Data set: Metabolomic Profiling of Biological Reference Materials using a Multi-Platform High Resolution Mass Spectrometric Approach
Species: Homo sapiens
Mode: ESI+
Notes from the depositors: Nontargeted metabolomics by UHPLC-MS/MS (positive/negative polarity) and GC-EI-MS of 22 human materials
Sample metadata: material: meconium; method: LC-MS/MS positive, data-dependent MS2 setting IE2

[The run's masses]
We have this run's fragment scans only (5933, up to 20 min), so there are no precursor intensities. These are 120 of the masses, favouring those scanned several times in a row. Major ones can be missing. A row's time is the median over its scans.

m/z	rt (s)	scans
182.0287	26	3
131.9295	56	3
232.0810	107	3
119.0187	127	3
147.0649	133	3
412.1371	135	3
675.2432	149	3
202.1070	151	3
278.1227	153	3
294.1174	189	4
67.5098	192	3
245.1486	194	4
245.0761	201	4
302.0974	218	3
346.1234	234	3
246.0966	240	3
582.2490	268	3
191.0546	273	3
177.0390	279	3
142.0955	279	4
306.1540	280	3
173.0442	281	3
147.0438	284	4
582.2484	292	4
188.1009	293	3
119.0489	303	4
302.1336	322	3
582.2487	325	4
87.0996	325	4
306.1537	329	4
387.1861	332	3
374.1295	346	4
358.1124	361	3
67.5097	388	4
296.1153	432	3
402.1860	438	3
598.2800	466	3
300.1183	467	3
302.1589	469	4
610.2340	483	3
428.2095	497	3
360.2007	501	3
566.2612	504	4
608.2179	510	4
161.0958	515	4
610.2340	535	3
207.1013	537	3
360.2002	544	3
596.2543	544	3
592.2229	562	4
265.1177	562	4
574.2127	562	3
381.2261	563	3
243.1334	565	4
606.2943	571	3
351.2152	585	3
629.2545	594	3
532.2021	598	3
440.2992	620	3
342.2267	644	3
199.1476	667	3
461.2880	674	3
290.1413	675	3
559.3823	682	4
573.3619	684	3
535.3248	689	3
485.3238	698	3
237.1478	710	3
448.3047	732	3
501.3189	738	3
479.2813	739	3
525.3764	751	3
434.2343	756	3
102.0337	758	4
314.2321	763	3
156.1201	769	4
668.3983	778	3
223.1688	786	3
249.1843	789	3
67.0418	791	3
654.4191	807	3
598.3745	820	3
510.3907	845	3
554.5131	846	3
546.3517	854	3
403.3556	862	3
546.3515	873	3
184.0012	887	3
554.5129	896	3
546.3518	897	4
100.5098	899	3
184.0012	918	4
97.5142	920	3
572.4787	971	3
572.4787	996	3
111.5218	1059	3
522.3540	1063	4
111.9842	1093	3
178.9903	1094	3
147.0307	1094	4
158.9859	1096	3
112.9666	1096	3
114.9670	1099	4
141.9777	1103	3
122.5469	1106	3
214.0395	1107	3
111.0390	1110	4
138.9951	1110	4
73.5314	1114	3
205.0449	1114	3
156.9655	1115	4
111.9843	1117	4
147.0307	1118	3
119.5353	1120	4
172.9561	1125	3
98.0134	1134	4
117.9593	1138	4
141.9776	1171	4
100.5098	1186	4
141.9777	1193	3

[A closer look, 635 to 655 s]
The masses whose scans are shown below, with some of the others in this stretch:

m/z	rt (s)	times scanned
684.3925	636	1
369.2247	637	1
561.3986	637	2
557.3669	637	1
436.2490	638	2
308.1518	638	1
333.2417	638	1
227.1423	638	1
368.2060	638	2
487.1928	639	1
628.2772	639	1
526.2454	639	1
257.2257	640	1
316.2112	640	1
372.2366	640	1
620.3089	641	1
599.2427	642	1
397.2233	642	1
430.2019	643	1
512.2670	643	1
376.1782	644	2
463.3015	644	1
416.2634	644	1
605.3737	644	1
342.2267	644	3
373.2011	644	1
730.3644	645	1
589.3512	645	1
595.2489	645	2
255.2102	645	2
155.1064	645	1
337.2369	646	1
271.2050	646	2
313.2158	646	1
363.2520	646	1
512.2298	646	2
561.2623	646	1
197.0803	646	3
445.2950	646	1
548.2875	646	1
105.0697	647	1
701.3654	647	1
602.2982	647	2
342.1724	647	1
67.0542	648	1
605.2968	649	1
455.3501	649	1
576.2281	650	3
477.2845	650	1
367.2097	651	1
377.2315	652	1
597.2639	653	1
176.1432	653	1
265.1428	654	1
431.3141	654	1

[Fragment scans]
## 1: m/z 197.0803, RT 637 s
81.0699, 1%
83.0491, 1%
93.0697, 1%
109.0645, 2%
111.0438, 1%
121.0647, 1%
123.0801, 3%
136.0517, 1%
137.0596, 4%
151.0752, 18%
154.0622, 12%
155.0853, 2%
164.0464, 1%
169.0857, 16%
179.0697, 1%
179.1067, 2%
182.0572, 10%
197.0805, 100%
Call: Ion C10H13O4+, likely [M+H]+ of C10H12O4; structure open. Confidence 0.97.
Structure candidates for C10H12O4 [M+H]+, most likely first: 2,6-dimethoxy-3,5-dimethylcyclohexa-2,5-diene-1,4-dione, COC1=C(C)C(=O)C(C)=C(OC)C1=O (7%) | Aurantiogliocladin, COC1=C(OC)C(=O)C(C)=C(C)C1=O (5%) | 4,5-dimethoxy-3,6-dimethylcyclohexa-3,5-diene-1,2-dione, COC1=C(C)C(=O)C(=O)C(C)=C1OC (4%) | not listed (84%)
Peak assignments: 197.0805 C10H13O4+ (precursor) | 182.0572 C9H10O4+• | 179.0697 C10H11O3+ (H2O lost) | 169.0857 C9H13O3+ (CO lost) | 154.0622 C8H10O3+• | 151.0752 C9H11O2+ (CH2O2 lost) | 137.0596 C8H9O2+ (C2H4O2 lost) | 123.0801 C8H11O+ (C2H2O3 lost) | 111.0438 C6H7O2+ (C4H6O2 lost) | 109.0645 C7H9O+ (C3H4O3 lost) | 93.0697 C7H9+ | 81.0699 C6H9+

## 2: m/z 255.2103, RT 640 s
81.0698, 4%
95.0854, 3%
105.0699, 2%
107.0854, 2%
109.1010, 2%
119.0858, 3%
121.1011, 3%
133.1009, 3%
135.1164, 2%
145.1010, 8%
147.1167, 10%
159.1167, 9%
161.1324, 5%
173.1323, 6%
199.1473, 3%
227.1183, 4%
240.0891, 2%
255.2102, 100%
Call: Composition C19H27+; not identified further. Confidence 1.00.
Peak assignments: 255.2102 C19H27+ (precursor) | 199.1473 C15H19+ (C4H8 lost) | 173.1323 C13H17+ (C6H10 lost) | 161.1324 C12H17+ (C7H10 lost) | 159.1167 C12H15+ (C7H12 lost) | 147.1167 C11H15+ | 145.1010 C11H13+ | 135.1164 C10H15+ | 133.1009 C10H13+ | 121.1011 C9H13+ | 119.0858 C9H11+ | 109.1010 C8H13+ | 107.0854 C8H11+ | 105.0699 C8H9+ | 95.0854 C7H11+ | 81.0698 C6H9+

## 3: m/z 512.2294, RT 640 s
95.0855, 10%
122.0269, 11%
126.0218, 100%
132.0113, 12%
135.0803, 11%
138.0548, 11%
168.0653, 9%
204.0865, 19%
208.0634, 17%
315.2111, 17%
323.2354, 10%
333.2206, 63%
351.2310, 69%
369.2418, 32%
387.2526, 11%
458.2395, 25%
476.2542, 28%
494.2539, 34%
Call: Precursor loses HCl to 476.2542. Low-mass fragments fit 168.0653 C8H10NO3+, 138.0548 C7H8NO2+, 135.0803 C9H11O+, 95.0855 C7H11+. Formula candidates: C25H38NO8S+, score 0.13.

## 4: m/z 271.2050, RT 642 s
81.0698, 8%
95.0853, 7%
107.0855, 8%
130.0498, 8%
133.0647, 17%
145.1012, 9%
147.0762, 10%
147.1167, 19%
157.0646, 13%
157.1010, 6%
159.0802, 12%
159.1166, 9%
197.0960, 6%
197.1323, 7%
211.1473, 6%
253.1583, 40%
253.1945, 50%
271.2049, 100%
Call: Composition C19H27O+; not identified further. Confidence 1.00.
Peak assignments: 271.2049 C19H27O+ (precursor) | 253.1945 C19H25+ (H2O lost) | 211.1473 C16H19+ (C3H8O lost) | 197.1323 C15H17+ (C4H10O lost) | 159.1166 C12H15+ | 159.0802 C11H11O+ | 157.1010 C12H13+ | 157.0646 C11H9O+ | 147.1167 C11H15+ | 145.1012 C11H13+ | 133.0647 C9H9O+ | 107.0855 C8H11+ | 95.0853 C7H11+ | 81.0698 C6H9+

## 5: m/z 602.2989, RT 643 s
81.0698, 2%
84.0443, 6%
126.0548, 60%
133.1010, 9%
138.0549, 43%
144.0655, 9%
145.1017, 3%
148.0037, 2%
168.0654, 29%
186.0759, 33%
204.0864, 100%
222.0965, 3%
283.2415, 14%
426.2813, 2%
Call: Ion formula probably C29H48NO10S+. Confidence 0.61.
Peak assignments: 283.2415 C21H31+ | 204.0864 C8H14NO5+ | 186.0759 C8H12NO4+ | 168.0654 C8H10NO3+ | 144.0655 C6H10NO3+ | 138.0549 C7H8NO2+ | 133.1010 C10H13+ | 126.0548 C6H8NO2+ | 84.0443 C4H6NO+

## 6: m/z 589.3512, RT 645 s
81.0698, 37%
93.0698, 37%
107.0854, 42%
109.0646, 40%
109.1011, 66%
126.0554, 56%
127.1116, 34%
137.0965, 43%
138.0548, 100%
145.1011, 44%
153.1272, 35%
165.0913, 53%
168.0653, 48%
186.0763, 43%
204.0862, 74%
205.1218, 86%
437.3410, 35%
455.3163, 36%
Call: Low-mass fragments fit 168.0653 C8H10NO3+, 165.0913 C10H13O2+, 153.1272 C10H17O+, 145.1011 C11H13+, 138.0548 C7H8NO2+, 137.0965 C9H13O+, 127.1116 C8H15O+, 126.0554 C6H8NO2+, 109.1011 C8H13+, 109.0646 C7H9O+, 107.0854 C8H11+, 93.0698 C7H9+, 81.0698 C6H9+.

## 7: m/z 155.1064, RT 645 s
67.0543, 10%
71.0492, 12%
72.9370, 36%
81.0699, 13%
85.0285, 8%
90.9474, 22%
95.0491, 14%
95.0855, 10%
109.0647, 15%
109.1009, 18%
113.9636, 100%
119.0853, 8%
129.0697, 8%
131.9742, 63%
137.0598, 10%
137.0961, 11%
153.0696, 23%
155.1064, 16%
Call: Ion C9H15O2+, likely [M+H]+ of C9H14O2; structure open.

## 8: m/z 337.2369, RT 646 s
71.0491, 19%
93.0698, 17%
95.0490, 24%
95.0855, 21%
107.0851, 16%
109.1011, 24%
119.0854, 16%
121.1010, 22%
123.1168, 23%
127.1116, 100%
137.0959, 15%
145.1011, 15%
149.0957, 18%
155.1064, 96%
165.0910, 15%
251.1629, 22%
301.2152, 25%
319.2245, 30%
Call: Composition C20H33O4+; not identified further. Confidence 1.00.
Peak assignments: 301.2152 C20H29O2+ (2 H2O lost) | 251.1629 C15H23O3+ (C5H10O lost) | 165.0910 C10H13O2+ | 155.1064 C9H15O2+ | 149.0957 C10H13O+ | 145.1011 C11H13+ | 137.0959 C9H13O+ | 127.1116 C8H15O+ | 123.1168 C9H15+ | 121.1010 C9H13+ | 119.0854 C9H11+ | 109.1011 C8H13+ | 107.0851 C8H11+ | 95.0855 C7H11+ | 95.0490 C6H7O+ | 93.0698 C7H9+ | 71.0491 C4H7O+

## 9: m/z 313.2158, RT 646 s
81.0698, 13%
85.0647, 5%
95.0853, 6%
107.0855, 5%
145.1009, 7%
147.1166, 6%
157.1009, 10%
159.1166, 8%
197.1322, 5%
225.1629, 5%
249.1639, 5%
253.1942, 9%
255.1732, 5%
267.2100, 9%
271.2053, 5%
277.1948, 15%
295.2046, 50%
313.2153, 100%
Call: Composition C21H29O2+; not identified further. Confidence 1.00.
Peak assignments: 313.2153 C21H29O2+ (precursor) | 295.2046 C21H27O+ (H2O lost) | 277.1948 C21H25+ (2 H2O lost) | 271.2053 C19H27O+ (C2H2O lost) | 267.2100 C20H27+ (CH2O2 lost) | 255.1732 C18H23O+ (C3H6O lost) | 253.1942 C19H25+ (C2H4O2 lost) | 249.1639 C19H21+ | 225.1629 C17H21+ (C4H8O2 lost) | 197.1322 C15H17+ | 159.1166 C12H15+ | 157.1009 C12H13+ | 147.1166 C11H15+ | 145.1009 C11H13+ | 107.0855 C8H11+ | 95.0853 C7H11+ | 85.0647 C5H9O+ | 81.0698 C6H9+

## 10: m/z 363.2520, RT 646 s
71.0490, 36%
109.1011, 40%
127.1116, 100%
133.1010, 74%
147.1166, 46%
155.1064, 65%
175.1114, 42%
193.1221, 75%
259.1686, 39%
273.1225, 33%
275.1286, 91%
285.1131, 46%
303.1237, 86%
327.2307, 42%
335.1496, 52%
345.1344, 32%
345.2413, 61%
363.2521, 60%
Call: Composition C22H35O4+; not identified further. Confidence 0.99.
Peak assignments: 363.2521 C22H35O4+ (precursor) | 345.2413 C22H33O3+ (H2O lost) | 327.2307 C22H31O2+ (2 H2O lost) | 259.1686 C17H23O2+ | 193.1221 C12H17O2+ | 175.1114 C12H15O+ | 155.1064 C9H15O2+ | 147.1166 C11H15+ | 133.1010 C10H13+ | 127.1116 C8H15O+ | 109.1011 C8H13+ | 71.0490 C4H7O+

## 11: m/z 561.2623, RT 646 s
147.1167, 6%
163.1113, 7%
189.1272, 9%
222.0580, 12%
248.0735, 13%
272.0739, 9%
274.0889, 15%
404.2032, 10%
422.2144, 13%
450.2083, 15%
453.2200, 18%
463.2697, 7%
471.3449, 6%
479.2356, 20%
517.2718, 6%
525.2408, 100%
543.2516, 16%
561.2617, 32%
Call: Ion formula probably C29H41N2O7S+. Confidence 0.64.
Peak assignments: 561.2617 C29H41N2O7S+ (precursor) | 543.2516 C29H39N2O6S+ (H2O lost) | 525.2408 C29H37N2O5S+ (2 H2O lost) | 517.2718 C28H41N2O5S+ (CO2 lost) | 479.2356 C28H35N2O3S+ | 463.2697 C26H39O7+ (C3H2N2S lost) | 453.2200 C26H33N2O3S+ | 450.2083 C27H32NO3S+ | 422.2144 C26H32NO2S+ | 404.2032 C26H30NOS+ | 274.0889 C15H16NO2S+ | 272.0739 C15H14NO2S+ | 248.0735 C13H14NO2S+ | 222.0580 C11H12NO2S+ | 189.1272 C13H17O+ | 163.1113 C11H15O+ | 147.1167 C11H15+

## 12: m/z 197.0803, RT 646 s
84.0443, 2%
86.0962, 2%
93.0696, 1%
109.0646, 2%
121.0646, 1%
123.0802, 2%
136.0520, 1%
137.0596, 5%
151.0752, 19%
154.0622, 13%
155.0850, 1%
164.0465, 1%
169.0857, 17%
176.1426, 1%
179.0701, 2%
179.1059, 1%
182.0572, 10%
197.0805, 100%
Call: Level 4: C10H13O4+.
Peak assignments: 197.0805 C10H13O4+ (precursor) | 182.0572 C9H10O4+• | 179.0701 C10H11O3+ (H2O lost) | 169.0857 C9H13O3+ (CO lost) | 154.0622 C8H10O3+• | 151.0752 C9H11O2+ (CH2O2 lost) | 137.0596 C8H9O2+ (C2H4O2 lost) | 123.0802 C8H11O+ (C2H2O3 lost) | 109.0646 C7H9O+ (C3H4O3 lost)

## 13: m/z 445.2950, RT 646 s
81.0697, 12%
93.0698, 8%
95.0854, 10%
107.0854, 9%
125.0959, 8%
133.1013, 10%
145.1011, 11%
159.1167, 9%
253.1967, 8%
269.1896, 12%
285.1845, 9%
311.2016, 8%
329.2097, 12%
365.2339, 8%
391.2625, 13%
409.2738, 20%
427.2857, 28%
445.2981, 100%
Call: Precursor loses H2O to 427.2857, 2 H2O to 409.2738, 3 H2O to 391.2625. Low-mass fragments fit 159.1167 C12H15+, 145.1011 C11H13+, 133.1013 C10H13+, 125.0959 C8H13O+, 107.0854 C8H11+, 95.0854 C7H11+, 93.0698 C7H9+, 81.0697 C6H9+.

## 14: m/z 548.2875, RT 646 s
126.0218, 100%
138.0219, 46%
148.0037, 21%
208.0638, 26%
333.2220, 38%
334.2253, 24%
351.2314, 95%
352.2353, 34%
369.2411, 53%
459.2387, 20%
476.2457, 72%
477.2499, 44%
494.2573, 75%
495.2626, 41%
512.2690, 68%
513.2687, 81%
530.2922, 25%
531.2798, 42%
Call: Composition C26H46NO9S+; not identified further. Confidence 0.95.
Peak assignments: 495.2626 C23H43O9S+ (C3H3N lost) | 494.2573 C26H40NO6S+ (3 H2O lost) | 477.2499 C23H41O8S+ (C3H5NO lost) | 476.2457 C26H38NO5S+ | 459.2387 C23H39O7S+ (C3H7NO2 lost) | 369.2411 C24H33O3+ | 351.2314 C24H31O2+ | 333.2220 C24H29O+ | 208.0638 C7H14NO4S+ | 138.0219 C3H8NO3S+ | 126.0218 C2H8NO3S+

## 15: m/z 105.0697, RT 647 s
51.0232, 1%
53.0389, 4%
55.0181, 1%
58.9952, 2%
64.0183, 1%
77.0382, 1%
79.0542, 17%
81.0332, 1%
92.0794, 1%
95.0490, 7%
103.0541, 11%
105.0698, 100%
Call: Composition C8H9+; not identified further. Confidence 1.00.
Peak assignments: 105.0698 C8H9+ (precursor) | 79.0542 C6H7+ (C2H2 lost) | 77.0382 C6H5+ (C2H4 lost) | 53.0389 C4H5+ (C4H4 lost) | 51.0232 C4H3+ (C4H6 lost)

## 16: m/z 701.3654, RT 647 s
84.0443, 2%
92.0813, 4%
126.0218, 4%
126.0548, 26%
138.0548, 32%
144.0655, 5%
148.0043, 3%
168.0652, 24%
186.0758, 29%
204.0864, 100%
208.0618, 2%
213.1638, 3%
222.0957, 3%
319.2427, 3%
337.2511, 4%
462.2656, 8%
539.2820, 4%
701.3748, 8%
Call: Ion formula probably C34H57N2O11S+. Confidence 0.66.
Peak assignments: 701.3748 C34H57N2O11S+ (precursor) | 539.2820 C32H43O5S+ | 462.2656 C26H40NO4S+ | 204.0864 C8H14NO5+ | 186.0758 C8H12NO4+ | 168.0652 C8H10NO3+ | 144.0655 C6H10NO3+ | 138.0548 C7H8NO2+ | 126.0548 C6H8NO2+ | 126.0218 C2H8NO3S+

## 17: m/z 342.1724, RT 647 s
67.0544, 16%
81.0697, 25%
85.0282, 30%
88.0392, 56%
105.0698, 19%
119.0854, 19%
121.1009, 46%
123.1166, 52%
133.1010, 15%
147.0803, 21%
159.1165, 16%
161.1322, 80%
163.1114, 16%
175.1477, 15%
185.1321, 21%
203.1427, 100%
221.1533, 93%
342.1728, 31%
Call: Ion C17H28NO4S+, likely [M+H]+ of C17H27NO4S; structure open. Confidence 0.82.
Peak assignments: 342.1728 C17H28NO4S+ (precursor) | 221.1533 C14H21O2+ | 203.1427 C14H19O+ | 185.1321 C14H17+ | 175.1477 C13H19+ | 163.1114 C11H15O+ | 161.1322 C12H17+ | 159.1165 C12H15+ | 147.0803 C10H11O+ | 133.1010 C10H13+ | 123.1166 C9H15+ | 121.1009 C9H13+ | 119.0854 C9H11+ | 105.0698 C8H9+ | 88.0392 C3H6NO2+ | 85.0282 C4H5O2+ | 81.0697 C6H9+ | 67.0544 C5H7+

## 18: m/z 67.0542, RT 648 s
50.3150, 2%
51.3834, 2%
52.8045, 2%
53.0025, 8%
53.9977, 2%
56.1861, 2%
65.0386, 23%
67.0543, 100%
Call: Composition C5H7+; not identified further. This scan alone may not settle the call.

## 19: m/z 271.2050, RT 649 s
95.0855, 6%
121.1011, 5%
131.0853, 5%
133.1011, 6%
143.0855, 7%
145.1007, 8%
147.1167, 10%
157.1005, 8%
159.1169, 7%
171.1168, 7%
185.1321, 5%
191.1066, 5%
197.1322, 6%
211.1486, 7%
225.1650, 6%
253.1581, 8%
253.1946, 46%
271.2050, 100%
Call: Composition C19H27O+; not identified further. Confidence 1.00. Likely class: Steroids and steroid derivatives.
Peak assignments: 271.2050 C19H27O+ (precursor) | 253.1946 C19H25+ (H2O lost) | 211.1486 C16H19+ (C3H8O lost) | 197.1322 C15H17+ (C4H10O lost) | 185.1321 C14H17+ (C5H10O lost) | 171.1168 C13H15+ | 159.1169 C12H15+ | 157.1005 C12H13+ | 147.1167 C11H15+ | 145.1007 C11H13+ | 143.0855 C11H11+ | 133.1011 C10H13+ | 131.0853 C10H11+ | 121.1011 C9H13+ | 95.0855 C7H11+

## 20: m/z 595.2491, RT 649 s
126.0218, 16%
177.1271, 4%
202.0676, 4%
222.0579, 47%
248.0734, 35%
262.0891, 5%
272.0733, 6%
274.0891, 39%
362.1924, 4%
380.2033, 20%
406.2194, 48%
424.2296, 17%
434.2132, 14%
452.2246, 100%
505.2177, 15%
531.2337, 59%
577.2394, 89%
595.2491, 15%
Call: Precursor loses H2O to 577.2394, CH2O2 + H2O to 531.2337.

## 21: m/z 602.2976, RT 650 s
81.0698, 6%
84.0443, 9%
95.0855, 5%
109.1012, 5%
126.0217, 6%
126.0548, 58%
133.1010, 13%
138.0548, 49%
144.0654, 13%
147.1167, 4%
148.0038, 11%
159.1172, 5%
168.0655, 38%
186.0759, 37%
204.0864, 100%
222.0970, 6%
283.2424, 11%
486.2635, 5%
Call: Ion formula probably C29H48NO10S+. Confidence 0.61.
Peak assignments: 283.2424 C21H31+ | 222.0970 C8H16NO6+ | 204.0864 C8H14NO5+ | 186.0759 C8H12NO4+ | 168.0655 C8H10NO3+ | 159.1172 C12H15+ | 147.1167 C11H15+ | 144.0654 C6H10NO3+ | 138.0548 C7H8NO2+ | 133.1010 C10H13+ | 126.0548 C6H8NO2+ | 126.0217 C2H8NO3S+ | 109.1012 C8H13+ | 95.0855 C7H11+ | 84.0443 C4H6NO+ | 81.0698 C6H9+

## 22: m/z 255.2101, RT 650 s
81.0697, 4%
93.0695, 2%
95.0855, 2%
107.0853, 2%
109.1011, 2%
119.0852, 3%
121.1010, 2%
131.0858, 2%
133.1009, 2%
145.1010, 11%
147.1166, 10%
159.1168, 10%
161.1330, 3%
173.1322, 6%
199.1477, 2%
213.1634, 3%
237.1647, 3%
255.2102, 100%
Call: Composition C19H27+; not identified further. Confidence 1.00.
Peak assignments: 255.2102 C19H27+ (precursor) | 213.1634 C16H21+ (C3H6 lost) | 199.1477 C15H19+ (C4H8 lost) | 173.1322 C13H17+ (C6H10 lost) | 161.1330 C12H17+ (C7H10 lost) | 159.1168 C12H15+ (C7H12 lost) | 147.1166 C11H15+ | 145.1010 C11H13+ | 133.1009 C10H13+ | 131.0858 C10H11+ | 121.1010 C9H13+ | 119.0852 C9H11+ | 109.1011 C8H13+ | 107.0853 C8H11+ | 95.0855 C7H11+ | 93.0695 C7H9+ | 81.0697 C6H9+

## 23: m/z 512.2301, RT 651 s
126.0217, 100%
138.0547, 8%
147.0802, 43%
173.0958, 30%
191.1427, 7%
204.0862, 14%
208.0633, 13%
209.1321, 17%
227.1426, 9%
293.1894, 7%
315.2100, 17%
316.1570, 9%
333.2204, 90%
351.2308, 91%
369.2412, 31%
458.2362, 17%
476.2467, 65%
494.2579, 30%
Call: Formula candidates: C25H38NO8S+, score 0.63. Under C25H38NO8S+: fragment formulas: 369.2412 C24H33O3+, 351.2308 C24H31O2+, 333.2204 C24H29O+, 316.1570 C15H26NO4S+, 315.2100 C24H27+, 293.1894 C21H25O+, 227.1426 C16H19O+, 209.1321 C16H17+, 208.0633 C7H14NO4S+, 204.0862 C8H14NO5+, 191.1427 C13H19O+, 173.0958 C12H13O+, 147.0802 C10H11O+.

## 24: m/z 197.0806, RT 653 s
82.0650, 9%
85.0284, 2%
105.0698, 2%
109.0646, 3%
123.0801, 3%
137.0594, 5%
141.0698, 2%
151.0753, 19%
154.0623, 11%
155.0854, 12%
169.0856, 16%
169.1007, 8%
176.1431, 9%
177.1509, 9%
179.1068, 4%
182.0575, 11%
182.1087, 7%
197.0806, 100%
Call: Tentatively Cantharidin, CC12C(=O)OC(=O)C1(C)C1CCC2O1 (C10H12O4, [M+H]+). Confidence 0.58.
Structure candidates for C10H12O4 [M+H]+, most likely first: Cantharidin, CC12C(=O)OC(=O)C1(C)C1CCC2O1 (58%) | 3,7-dimethyl-2,9-dioxatricyclo[5.3.0.01,3]decane-4,8-dione, CC12CCC(=O)C3(C)OC13COC2=O (21%) | 2-methyl-4-(2-methyl-5-oxooxolan-3-yl)-2H-furan-5-one, CC1C=C(C2CC(=O)OC2C)C(=O)O1 (3%) | not listed (18%)
Peak assignments: 197.0806 C10H13O4+ (precursor) | 182.0575 C9H10O4+• | 169.0856 C9H13O3+ (CO lost) | 154.0623 C8H10O3+• | 151.0753 C9H11O2+ (CH2O2 lost) | 137.0594 C8H9O2+ (C2H4O2 lost) | 123.0801 C8H11O+ (C2H2O3 lost) | 109.0646 C7H9O+ (C3H4O3 lost) | 105.0698 C8H9+ (C2H4O4 lost) | 85.0284 C4H5O2+

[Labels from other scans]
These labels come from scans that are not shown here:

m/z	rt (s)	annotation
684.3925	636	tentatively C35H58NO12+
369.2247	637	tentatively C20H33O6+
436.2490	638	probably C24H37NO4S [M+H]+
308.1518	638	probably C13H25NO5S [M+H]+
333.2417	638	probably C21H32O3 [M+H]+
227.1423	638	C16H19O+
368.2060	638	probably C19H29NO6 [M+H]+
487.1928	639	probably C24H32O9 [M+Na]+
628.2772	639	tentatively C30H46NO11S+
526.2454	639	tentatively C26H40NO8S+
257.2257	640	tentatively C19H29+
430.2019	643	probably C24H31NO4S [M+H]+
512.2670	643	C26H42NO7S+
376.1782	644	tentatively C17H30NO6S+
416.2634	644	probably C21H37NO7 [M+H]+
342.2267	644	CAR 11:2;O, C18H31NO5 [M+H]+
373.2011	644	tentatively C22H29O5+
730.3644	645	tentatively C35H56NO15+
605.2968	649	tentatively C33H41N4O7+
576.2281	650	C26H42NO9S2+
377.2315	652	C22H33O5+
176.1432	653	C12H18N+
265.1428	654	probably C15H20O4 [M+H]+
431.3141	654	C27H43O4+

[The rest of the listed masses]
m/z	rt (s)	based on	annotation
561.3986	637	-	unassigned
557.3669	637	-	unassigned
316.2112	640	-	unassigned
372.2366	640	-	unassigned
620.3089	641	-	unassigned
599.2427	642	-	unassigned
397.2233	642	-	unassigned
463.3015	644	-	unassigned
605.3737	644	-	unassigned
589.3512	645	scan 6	unassigned
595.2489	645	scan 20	unassigned
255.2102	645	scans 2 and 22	C19H27+
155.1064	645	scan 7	probably C9H14O2 [M+H]+
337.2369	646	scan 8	C20H33O4+
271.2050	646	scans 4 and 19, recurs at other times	C19H27O+ (perhaps background, or a peak's tail)
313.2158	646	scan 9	C21H29O2+
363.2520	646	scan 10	C22H35O4+
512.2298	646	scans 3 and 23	unassigned
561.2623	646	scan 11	tentatively C29H41N2O7S+
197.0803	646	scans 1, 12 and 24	tentatively Cantharidin, C10H12O4 [M+H]+
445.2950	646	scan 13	unassigned
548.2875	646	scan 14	C26H46NO9S+
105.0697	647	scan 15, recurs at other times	C8H9+ (perhaps background, or a peak's tail)
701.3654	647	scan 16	tentatively C34H57N2O11S+
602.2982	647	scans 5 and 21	tentatively C29H48NO10S+
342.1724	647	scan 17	probably C17H27NO4S [M+H]+
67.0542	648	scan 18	probably C5H7+
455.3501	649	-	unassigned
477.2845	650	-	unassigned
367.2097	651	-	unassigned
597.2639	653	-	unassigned